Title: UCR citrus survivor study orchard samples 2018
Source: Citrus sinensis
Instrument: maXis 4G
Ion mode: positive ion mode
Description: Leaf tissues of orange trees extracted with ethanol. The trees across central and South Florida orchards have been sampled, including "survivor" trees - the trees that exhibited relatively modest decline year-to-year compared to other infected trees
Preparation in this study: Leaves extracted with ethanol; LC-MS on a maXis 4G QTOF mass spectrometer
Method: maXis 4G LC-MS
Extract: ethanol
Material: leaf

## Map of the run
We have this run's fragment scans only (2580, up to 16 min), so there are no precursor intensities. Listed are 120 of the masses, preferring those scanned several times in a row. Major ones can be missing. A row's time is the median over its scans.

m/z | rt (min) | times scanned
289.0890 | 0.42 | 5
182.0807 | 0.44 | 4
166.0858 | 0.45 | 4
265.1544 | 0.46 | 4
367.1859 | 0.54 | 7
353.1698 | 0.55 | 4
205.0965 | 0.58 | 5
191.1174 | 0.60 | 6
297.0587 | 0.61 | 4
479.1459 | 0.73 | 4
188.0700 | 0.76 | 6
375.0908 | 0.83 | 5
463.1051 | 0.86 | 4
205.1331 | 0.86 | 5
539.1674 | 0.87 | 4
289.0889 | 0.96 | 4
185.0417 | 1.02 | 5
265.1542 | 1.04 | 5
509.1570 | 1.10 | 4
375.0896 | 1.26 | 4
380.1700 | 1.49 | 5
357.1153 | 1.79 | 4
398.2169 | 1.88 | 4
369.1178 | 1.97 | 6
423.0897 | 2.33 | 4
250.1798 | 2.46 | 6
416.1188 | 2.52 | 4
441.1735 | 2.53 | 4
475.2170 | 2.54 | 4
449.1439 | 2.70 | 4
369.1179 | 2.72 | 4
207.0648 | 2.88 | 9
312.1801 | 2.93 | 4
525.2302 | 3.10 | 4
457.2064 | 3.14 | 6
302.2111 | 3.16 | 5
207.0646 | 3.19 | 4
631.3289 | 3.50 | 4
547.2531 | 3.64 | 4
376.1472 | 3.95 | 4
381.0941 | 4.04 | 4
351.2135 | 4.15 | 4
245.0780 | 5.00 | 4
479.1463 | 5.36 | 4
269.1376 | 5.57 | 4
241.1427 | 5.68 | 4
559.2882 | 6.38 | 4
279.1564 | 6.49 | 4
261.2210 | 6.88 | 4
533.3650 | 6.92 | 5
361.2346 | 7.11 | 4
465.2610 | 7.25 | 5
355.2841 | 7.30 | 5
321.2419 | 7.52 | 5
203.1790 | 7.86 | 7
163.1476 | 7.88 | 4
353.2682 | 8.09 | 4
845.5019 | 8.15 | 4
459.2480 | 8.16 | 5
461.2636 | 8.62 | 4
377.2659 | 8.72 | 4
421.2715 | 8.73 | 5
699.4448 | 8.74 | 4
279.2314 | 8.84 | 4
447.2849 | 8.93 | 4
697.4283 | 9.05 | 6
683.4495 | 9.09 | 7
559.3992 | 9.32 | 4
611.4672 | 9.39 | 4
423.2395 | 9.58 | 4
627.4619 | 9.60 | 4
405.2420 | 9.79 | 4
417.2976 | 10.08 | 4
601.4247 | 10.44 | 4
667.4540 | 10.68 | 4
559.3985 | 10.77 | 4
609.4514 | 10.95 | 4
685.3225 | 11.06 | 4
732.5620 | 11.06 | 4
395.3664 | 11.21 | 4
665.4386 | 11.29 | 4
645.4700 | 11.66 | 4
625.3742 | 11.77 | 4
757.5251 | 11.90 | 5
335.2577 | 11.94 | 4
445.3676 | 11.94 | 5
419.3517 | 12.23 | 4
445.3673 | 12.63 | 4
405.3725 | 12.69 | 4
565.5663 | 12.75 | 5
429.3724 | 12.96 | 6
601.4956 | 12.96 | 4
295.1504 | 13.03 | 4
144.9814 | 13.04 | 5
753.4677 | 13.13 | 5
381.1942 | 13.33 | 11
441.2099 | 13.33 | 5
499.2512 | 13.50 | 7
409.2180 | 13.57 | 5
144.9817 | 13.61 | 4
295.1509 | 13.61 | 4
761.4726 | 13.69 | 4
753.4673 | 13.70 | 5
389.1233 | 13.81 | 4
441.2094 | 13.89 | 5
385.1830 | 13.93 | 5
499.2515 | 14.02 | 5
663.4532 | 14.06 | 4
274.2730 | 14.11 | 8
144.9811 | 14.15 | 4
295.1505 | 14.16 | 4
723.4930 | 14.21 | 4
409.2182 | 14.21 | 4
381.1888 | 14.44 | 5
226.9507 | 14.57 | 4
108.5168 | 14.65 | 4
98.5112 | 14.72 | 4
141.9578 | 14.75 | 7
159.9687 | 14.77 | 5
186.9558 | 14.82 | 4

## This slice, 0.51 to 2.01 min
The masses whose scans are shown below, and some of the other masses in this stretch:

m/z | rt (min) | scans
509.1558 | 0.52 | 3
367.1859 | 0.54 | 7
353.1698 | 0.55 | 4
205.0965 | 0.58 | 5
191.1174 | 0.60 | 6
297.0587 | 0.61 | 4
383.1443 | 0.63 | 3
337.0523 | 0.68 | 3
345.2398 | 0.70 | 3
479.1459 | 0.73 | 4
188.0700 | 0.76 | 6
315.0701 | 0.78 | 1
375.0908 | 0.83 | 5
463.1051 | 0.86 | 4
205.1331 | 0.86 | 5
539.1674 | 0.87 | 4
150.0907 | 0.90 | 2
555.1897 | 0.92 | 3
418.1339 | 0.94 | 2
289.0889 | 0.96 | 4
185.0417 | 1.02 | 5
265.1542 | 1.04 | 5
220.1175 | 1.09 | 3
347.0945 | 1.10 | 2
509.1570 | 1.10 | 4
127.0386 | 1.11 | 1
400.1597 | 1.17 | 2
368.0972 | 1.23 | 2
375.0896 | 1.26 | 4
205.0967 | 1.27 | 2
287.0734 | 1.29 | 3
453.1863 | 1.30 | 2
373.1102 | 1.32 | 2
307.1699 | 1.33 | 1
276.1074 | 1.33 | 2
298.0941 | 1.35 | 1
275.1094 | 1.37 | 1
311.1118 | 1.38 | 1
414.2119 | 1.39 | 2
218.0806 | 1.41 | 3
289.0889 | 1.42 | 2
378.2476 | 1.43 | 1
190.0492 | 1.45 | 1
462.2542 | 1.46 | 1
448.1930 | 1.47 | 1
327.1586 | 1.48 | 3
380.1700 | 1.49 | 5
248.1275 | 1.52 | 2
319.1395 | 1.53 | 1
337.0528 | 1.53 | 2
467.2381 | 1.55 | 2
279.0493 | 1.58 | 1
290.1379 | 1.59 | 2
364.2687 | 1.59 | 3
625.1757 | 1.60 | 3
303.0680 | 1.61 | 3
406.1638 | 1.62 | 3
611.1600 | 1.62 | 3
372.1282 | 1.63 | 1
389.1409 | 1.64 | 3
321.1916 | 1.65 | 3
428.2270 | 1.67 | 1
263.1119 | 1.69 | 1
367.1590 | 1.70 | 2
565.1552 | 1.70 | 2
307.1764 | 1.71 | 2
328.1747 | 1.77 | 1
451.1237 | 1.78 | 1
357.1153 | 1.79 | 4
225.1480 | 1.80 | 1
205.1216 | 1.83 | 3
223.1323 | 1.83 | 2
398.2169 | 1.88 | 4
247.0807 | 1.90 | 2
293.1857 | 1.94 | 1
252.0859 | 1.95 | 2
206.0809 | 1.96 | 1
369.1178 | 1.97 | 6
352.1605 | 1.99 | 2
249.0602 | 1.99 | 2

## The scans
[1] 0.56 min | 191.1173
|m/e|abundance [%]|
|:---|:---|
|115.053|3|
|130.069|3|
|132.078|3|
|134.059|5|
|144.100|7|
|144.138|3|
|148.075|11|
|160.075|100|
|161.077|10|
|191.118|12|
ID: Ion C11H15N2O+, likely [M+H]+ of C11H14N2O; structure open. (p = 0.83). Likely class: Indoles and derivatives. This scan alone may not settle the call.
Ranked candidates for C11H14N2O [M+H]+: N-Methylserotonin, CNCCc1c[nH]c2ccc(O)cc12: 0.22; Norpsilocin, CNCCc1c[nH]c2cccc(O)c12: 0.18; alline, CN1CCC2(O)c3ccccc3NC12: 0.08; not listed: 0.52
Peak assignments: m/z 134.059 C8H8NO+ (loss of C3H7N); m/z 148.075 C9H10NO+ (loss of C2H5N); m/z 160.075 C10H10NO+ (loss of CH5N); m/z 191.118 C11H15N2O+ (precursor)

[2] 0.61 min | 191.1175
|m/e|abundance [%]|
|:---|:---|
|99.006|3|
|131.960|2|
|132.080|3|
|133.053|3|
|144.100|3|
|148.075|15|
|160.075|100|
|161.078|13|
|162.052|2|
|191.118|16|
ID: Ion C11H15N2O+, likely [M+H]+ of C11H14N2O; structure open. This scan alone may not settle the call. (p = 0.83).
Ranked candidates for C11H14N2O [M+H]+: N-Methylserotonin, CNCCc1c[nH]c2ccc(O)cc12: 0.22; Norpsilocin, CNCCc1c[nH]c2cccc(O)c12: 0.18; alline, CN1CCC2(O)c3ccccc3NC12: 0.08; not listed: 0.52
Peak assignments: m/z 148.075 C9H10NO+ (loss of C2H5N); m/z 160.075 C10H10NO+ (loss of CH5N); m/z 191.118 C11H15N2O+ (precursor)

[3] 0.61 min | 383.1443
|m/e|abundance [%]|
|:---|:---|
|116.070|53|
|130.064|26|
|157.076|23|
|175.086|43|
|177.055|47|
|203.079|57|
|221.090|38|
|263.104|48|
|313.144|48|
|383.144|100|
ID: Ion C17H23N2O8+, likely [M+H]+ of C17H22N2O8; structure open. This scan alone may not settle the call. (p = 0.86).
Peak assignments: m/z 116.070 C5H10NO2+; m/z 157.076 C10H9N2+; m/z 175.086 C10H11N2O+; m/z 177.055 C10H9O3+; m/z 383.144 C17H23N2O8+ (precursor)

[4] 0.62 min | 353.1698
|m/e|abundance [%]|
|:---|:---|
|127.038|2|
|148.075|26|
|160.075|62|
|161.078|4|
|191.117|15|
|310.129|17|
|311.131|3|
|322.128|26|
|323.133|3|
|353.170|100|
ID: [M+H]+ of C17H24N2O6; a weak lead is CNCCc1c[nH]c2ccc(OC3OC(CO)C(O)C(O)C3O)cc12 or something close to it. (p = 0.63).
Peak assignments: m/z 148.075 C9H10NO+; m/z 160.075 C10H10NO+ (loss of C7H15NO5); m/z 191.117 C11H15N2O+ (loss of C6H10O5); m/z 322.128 C16H20NO6+ (loss of CH5N); m/z 353.170 C17H25N2O6+ (precursor)

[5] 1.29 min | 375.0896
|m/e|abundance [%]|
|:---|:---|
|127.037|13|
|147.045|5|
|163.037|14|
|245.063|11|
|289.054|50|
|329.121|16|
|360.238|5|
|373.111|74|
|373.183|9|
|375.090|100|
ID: Ion C13H20NaO11+, likely [M+Na]+ of C13H20O11; structure open.

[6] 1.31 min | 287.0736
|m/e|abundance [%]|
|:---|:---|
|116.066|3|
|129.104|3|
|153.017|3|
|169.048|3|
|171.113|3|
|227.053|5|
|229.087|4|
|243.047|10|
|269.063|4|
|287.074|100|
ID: Neutral losses: H2O to 269.063, C2H4O2 to 227.053.

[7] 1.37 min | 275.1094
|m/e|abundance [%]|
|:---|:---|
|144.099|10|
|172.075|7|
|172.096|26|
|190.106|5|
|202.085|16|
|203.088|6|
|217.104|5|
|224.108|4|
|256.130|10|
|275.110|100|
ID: Low-mass fragments fit 172.096 C8H14NO3+.

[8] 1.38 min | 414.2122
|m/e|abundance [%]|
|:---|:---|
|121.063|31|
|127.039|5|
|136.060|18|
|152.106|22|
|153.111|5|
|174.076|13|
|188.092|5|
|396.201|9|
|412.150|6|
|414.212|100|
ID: Neutral losses: H2O to 396.201. Low-mass fragments fit 152.106 C9H14NO+, 127.039 C6H7O3+.

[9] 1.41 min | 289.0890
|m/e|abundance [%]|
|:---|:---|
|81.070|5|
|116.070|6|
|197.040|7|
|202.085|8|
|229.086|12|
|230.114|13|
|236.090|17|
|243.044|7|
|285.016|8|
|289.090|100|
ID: Low-mass fragments fit 116.070 C5H10NO2+, 81.070 C6H9+.

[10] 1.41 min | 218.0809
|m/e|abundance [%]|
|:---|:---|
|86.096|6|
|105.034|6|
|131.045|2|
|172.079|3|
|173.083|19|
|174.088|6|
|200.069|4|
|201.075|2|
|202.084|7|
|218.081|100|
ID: The ion is C12H12NO3+. This scan alone may not settle the call.

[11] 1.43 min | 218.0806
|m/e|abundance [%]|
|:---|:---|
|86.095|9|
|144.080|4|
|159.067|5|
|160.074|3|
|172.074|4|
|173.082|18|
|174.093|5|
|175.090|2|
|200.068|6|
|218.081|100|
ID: Tentatively 2-(1-methyl-4-oxoquinolin-2-yl)acetic acid, Cn1c(CC(=O)O)cc(=O)c2ccccc21 (C12H11NO3, [M+H]+). (p = 0.50).
Ranked candidates for C12H11NO3 [M+H]+: 2-(1-methyl-4-oxoquinolin-2-yl)acetic acid, Cn1c(CC(=O)O)cc(=O)c2ccccc21: 0.50; 2-(1-methyl-2-oxoquinolin-4-yl)acetic acid, Cn1c(=O)cc(CC(=O)O)c2ccccc21: 0.06; not listed: 0.44
Peak assignments: m/z 144.080 C10H10N+ (loss of C2H2O3); m/z 159.067 C10H9NO+•; m/z 160.074 C10H10NO+ (loss of C2H2O2); m/z 172.074 C11H10NO+ (loss of CH2O2); m/z 173.082 C11H11NO+•; m/z 218.081 C12H12NO3+ (precursor)

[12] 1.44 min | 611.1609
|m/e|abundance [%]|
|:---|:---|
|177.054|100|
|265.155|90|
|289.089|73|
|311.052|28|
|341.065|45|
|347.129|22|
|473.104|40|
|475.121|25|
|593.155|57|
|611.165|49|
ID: The ion is C27H31O16+. This scan alone may not settle the call.

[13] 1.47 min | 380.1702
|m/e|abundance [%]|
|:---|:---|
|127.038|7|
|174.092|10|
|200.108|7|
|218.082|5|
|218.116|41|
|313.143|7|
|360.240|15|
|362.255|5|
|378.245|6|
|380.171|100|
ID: Neutral losses: C6H10O5 to 218.116, C6H12O6 to 200.108.

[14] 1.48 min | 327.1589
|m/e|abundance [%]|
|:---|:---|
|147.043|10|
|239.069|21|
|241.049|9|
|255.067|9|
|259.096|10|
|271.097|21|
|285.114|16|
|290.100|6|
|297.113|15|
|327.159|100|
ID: The ion is C20H23O4+. This scan alone may not settle the call.

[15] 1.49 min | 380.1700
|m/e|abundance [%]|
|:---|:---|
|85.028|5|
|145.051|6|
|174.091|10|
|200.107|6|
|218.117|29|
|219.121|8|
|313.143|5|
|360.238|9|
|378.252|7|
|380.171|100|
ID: Neutral losses: C6H10O5 to 218.117, C6H12O6 to 200.107. Low-mass fragments fit 85.028 C4H5O2+.

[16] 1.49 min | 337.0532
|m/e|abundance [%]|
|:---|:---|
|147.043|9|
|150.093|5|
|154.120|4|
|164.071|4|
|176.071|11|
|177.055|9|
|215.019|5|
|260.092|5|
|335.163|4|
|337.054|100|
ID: No confident match or formula.

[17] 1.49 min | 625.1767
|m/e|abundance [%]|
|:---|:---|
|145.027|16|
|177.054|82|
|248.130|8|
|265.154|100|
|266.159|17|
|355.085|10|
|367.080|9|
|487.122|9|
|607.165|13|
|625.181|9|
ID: The ion is C28H33O16+. This scan alone may not settle the call. (p = 0.93).
Peak assignments: m/z 145.027 C9H5O2+; m/z 177.054 C10H9O3+; m/z 355.085 C12H19O12+; m/z 367.080 C20H15O7+; m/z 487.122 C24H23O11+ (loss of C4H10O5); m/z 607.165 C28H31O15+ (loss of H2O); m/z 625.181 C28H33O16+ (precursor)

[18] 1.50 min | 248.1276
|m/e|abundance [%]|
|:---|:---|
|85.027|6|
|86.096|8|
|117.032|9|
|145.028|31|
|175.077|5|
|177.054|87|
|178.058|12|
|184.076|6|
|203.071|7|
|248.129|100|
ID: The ion is C14H18NO3+. This scan alone may not settle the call. (p = 0.93).
Peak assignments: m/z 86.096 C5H12N+ (loss of C9H6O3); m/z 145.028 C9H5O2+ (loss of C5H13NO); m/z 177.054 C10H9O3+ (loss of C4H9N); m/z 184.076 C12H10NO+; m/z 248.129 C14H18NO3+ (precursor)

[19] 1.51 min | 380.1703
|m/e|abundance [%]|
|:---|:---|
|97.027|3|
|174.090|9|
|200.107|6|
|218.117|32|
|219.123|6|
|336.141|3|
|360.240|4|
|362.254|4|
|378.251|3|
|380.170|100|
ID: Ion C19H26NO7+, likely [M+H]+ of C19H25NO7; structure open. (p = 0.70).
Peak assignments: m/z 174.090 C11H12NO+; m/z 218.117 C13H16NO2+ (loss of C6H10O5); m/z 336.141 C17H22NO6+ (loss of C2H4O); m/z 380.170 C19H26NO7+ (precursor)

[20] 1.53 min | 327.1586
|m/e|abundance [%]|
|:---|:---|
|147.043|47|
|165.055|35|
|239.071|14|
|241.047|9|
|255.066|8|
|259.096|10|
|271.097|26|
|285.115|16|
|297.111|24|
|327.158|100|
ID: The ion is C20H23O4+. This scan alone may not settle the call.

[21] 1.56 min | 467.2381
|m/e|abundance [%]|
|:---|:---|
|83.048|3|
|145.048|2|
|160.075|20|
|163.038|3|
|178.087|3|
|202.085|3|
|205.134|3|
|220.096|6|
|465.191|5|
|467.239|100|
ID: No confident match or formula.

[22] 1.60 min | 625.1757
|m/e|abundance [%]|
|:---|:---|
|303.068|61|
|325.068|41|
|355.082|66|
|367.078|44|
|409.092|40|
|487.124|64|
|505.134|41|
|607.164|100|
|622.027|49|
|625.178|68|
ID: Ranked ion formulas (unconfirmed): C29H29N4O12+ 0.14. Neutral losses: H2O to 607.164.

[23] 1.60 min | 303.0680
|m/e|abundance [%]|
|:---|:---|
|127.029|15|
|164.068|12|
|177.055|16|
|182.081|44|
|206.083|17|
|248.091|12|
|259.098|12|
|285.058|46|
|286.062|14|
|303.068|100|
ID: Neutral losses: H2O to 285.058.

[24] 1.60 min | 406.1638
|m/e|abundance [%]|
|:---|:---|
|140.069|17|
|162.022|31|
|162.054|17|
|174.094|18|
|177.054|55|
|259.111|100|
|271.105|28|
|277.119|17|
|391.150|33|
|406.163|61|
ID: Ranked ion formulas (unconfirmed): C16H28N3O7S+ 0.15. Neutral losses: C5H7NO3 to 277.119.

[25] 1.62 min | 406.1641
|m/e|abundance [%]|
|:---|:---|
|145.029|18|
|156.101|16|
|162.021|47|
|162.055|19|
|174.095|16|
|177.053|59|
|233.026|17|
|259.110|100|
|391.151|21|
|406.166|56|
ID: Ranked ion formulas (unconfirmed): C16H28N3O7S+ 0.08.

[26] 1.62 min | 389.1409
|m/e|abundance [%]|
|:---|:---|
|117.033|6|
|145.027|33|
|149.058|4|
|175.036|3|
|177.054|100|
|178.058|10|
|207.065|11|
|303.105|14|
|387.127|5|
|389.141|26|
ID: Tentative composition C15H26NaO10+. (p = 0.51).
Peak assignments: m/z 117.033 C8H5O+; m/z 145.027 C9H5O2+; m/z 177.054 C10H9O3+; m/z 207.065 C11H11O4+; m/z 389.141 C15H26NaO10+ (precursor)

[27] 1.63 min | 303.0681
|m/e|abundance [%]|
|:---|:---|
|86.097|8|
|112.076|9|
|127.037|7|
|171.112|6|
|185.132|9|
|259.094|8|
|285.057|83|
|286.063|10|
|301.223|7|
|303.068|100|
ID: Neutral losses: H2O to 285.057.

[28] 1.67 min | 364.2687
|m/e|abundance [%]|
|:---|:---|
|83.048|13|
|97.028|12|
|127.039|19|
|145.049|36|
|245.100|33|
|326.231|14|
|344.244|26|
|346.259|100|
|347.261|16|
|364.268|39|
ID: Tentative composition C18H38NO6+. This scan alone may not settle the call.

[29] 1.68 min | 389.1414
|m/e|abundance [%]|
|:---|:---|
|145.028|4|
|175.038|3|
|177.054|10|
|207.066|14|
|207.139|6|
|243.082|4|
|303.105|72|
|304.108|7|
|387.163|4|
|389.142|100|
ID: Ion C15H26NaO10+, likely [M+Na]+ of C15H26O10; structure open. (p = 0.78).
Peak assignments: m/z 145.028 C9H5O2+; m/z 175.038 C10H7O3+; m/z 177.054 C10H9O3+; m/z 243.082 C9H16NaO6+ (loss of C6H10O4); m/z 389.142 C15H26NaO10+ (precursor)

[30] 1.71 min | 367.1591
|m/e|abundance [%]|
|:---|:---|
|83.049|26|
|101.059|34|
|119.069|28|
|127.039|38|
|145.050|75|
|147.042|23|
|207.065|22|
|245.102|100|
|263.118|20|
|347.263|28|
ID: Elutes with scan 29, and the two masses fit one molecule, C15H26O10, as [M+Na]+ there and [M+H]+ here. That would make the ion C15H27O10+.
Peak assignments: m/z 83.049 C5H7O+; m/z 101.059 C5H9O2+; m/z 127.039 C6H7O3+; m/z 145.050 C6H9O4+; m/z 245.102 C11H17O6+ (loss of C4H10O4)

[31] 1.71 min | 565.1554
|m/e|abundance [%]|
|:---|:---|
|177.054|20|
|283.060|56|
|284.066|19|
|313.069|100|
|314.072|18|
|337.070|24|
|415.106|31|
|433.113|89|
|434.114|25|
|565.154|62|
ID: Ion C26H29O14+, likely [M+H]+ of C26H28O14; structure open. (p = 0.97).
Ranked candidates for C26H28O14 [M+H]+: Isovitexin 2''-O-arabinoside, O=c1cc(-c2ccc(O)cc2)oc2cc(O)c(C3OC(CO)C(O)C(O)C3OC3OCC(O)C(O)C3O)c(O)c12: 0.10; O=c1cc(-c2ccc(O)cc2)oc2c(C3OC(CO)C(O)C(O)C3OC3OCC(O)C(O)C3O)c(O)cc(O)c12: 0.06; O=c1cc(-c2ccc(O)cc2)oc2c(C3OC(CO)C(O)C(O)C3OC3OC(CO)C(O)C3O)c(O)cc(O)c12: 0.04; not listed: 0.80
Peak assignments: m/z 177.054 C10H9O3+; m/z 283.060 C16H11O5+; m/z 313.069 C17H13O6+; m/z 337.070 C19H13O6+; m/z 415.106 C14H23O14+ (loss of C12H6); m/z 433.113 C21H21O10+ (loss of C5H8O4); m/z 565.154 C26H29O14+ (precursor)

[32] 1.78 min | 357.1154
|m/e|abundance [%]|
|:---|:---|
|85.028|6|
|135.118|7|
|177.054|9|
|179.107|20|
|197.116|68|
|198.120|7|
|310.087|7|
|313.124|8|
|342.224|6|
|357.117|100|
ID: Neutral losses: CO2 to 313.124. Low-mass fragments fit 85.028 C4H5O2+.

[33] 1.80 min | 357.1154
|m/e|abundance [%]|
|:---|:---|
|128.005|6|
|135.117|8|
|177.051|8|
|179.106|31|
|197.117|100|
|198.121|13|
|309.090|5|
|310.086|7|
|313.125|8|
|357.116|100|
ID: Ion C14H22NaO9+, likely [M+Na]+ of C14H22O9; structure open. This scan alone may not settle the call. (p = 0.80).
Peak assignments: m/z 177.051 C8H10NaO3+ (loss of C6H12O6); m/z 179.106 C11H15O2+ (loss of C3H7NaO7); m/z 197.117 C11H17O3+ (loss of C3H5NaO6); m/z 313.125 C13H22NaO7+ (loss of CO2); m/z 357.116 C14H22NaO9+ (precursor)

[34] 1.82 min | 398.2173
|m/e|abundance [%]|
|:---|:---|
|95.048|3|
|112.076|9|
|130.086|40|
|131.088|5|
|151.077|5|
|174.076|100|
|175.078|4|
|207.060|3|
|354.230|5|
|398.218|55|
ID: Tentative composition C20H32NO7+. This scan alone may not settle the call. (p = 0.80).
Peak assignments: m/z 112.076 C6H10NO+; m/z 130.086 C6H12NO2+; m/z 174.076 C7H12NO4+; m/z 398.218 C20H32NO7+ (precursor)

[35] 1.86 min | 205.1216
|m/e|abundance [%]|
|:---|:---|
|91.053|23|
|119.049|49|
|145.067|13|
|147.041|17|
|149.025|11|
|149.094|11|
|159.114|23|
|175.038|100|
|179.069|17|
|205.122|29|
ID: The ion is C13H17O2+. Much of the strong signal is not assigned to this ion.

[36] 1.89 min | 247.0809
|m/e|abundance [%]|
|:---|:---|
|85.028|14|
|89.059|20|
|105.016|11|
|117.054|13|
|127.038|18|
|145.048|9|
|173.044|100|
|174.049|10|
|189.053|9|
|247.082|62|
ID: Ranked ion formulas (unconfirmed): C10H15O7+ 0.90. Top candidate: [M+H]+ of C10H14O7. Under C10H15O7+: assigned product ions: 173.044 C7H9O5+, 127.038 C6H7O3+, 117.054 C5H9O3+, 89.059 C4H9O2+, 85.028 C4H5O2+. Neutral losses: C6H10O5 to 85.028.

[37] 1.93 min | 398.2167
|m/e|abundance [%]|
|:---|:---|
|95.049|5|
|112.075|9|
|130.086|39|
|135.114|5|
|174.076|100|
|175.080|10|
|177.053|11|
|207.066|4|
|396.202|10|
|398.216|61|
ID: Tentative composition C20H32NO7+. This scan alone may not settle the call. (p = 0.80).
Peak assignments: m/z 95.049 C6H7O+; m/z 112.075 C6H10NO+; m/z 130.086 C6H12NO2+; m/z 174.076 C7H12NO4+; m/z 398.216 C20H32NO7+ (precursor)

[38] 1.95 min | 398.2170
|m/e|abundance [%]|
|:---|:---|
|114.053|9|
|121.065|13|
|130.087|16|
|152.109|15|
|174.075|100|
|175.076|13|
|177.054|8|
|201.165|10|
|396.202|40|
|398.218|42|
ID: Tentative composition C20H32NO7+. (p = 0.81).
Peak assignments: m/z 114.053 C5H8NO2+; m/z 121.065 C8H9O+; m/z 130.087 C6H12NO2+; m/z 174.075 C7H12NO4+; m/z 177.054 C10H9O3+; m/z 398.218 C20H32NO7+ (precursor)

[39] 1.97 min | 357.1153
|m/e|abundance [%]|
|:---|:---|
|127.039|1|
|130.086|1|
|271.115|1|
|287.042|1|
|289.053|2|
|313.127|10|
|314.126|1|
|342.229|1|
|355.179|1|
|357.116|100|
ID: Tentative composition C14H22NaO9+. This scan alone may not settle the call.

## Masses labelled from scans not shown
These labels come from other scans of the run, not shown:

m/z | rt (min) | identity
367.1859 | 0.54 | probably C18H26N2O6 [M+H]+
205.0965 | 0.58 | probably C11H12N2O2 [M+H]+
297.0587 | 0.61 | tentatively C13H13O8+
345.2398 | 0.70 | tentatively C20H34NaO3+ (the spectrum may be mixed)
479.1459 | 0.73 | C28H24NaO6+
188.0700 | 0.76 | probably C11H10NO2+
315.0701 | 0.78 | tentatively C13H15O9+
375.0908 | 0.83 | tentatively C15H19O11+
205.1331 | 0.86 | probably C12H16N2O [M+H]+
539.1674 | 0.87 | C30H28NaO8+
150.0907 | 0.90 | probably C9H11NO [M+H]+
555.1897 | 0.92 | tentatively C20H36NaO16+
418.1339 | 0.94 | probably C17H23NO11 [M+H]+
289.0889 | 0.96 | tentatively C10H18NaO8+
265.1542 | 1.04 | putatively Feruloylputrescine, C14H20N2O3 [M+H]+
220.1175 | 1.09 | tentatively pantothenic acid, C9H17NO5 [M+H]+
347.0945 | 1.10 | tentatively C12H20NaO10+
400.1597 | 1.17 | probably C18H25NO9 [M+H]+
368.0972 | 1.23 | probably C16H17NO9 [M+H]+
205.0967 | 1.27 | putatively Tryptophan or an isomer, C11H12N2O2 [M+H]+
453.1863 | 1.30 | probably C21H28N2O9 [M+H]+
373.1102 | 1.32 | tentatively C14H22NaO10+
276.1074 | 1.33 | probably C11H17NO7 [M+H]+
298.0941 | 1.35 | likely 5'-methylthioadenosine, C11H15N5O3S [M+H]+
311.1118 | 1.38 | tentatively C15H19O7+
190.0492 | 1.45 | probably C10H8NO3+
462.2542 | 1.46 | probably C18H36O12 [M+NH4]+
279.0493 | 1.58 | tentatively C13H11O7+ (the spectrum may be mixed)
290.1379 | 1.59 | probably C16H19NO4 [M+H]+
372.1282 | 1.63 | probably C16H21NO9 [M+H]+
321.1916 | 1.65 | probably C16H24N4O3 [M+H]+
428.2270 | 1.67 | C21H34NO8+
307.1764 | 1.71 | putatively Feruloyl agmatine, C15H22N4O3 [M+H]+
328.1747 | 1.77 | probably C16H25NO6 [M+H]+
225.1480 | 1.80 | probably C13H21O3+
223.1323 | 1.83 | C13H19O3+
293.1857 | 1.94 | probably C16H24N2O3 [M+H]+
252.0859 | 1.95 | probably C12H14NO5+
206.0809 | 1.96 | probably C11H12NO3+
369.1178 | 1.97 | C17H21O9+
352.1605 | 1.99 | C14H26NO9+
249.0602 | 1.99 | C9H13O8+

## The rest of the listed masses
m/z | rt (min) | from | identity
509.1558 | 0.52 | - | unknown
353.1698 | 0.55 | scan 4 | tentatively CNCCc1c[nH]c2ccc(OC3OC(CO)C(O)C(O)C3O)cc12 or an isomer, C17H24N2O6 [M+H]+
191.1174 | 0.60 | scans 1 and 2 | probably C11H14N2O [M+H]+
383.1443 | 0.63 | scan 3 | probably C17H22N2O8 [M+H]+
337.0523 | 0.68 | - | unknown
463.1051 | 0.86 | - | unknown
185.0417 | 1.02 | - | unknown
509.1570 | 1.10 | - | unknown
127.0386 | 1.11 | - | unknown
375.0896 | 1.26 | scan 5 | probably C13H20O11 [M+Na]+
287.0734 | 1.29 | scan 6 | unknown
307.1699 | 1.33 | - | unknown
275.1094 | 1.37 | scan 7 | unknown
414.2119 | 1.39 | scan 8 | unknown
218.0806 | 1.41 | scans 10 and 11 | tentatively 2-(1-methyl-4-oxoquinolin-2-yl)acetic acid, C12H11NO3 [M+H]+
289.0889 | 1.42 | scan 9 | unknown
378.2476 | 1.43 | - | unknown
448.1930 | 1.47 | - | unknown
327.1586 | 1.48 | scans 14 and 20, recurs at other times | probably C20H23O4+ (perhaps background, or a peak's tail)
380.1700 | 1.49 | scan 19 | probably C19H25NO7 [M+H]+
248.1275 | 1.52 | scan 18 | probably C14H18NO3+
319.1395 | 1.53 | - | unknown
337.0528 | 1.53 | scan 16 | unknown
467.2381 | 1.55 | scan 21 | unknown
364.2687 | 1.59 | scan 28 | tentatively C18H38NO6+
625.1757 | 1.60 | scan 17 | probably C28H33O16+
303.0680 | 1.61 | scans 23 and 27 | unknown
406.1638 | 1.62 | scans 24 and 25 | unknown
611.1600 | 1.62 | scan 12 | probably C27H31O16+
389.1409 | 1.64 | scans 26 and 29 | probably C15H26O10 [M+Na]+
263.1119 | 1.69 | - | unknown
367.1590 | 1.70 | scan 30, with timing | probably [M+H]+ of the molecule that gives 389.1409 (C15H26O10)
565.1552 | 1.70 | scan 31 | probably C26H28O14 [M+H]+
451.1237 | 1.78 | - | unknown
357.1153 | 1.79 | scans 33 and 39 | probably C14H22O9 [M+Na]+
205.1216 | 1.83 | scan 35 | probably C13H17O2+ (the spectrum may be mixed)
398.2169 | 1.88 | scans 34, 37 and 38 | tentatively C20H32NO7+
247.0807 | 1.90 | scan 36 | unknown

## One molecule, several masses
- At 1.64 min, 2 masses probably come from one molecule, C15H26O10: 389.1409 [M+Na]+ and 367.1590 [M+H]+.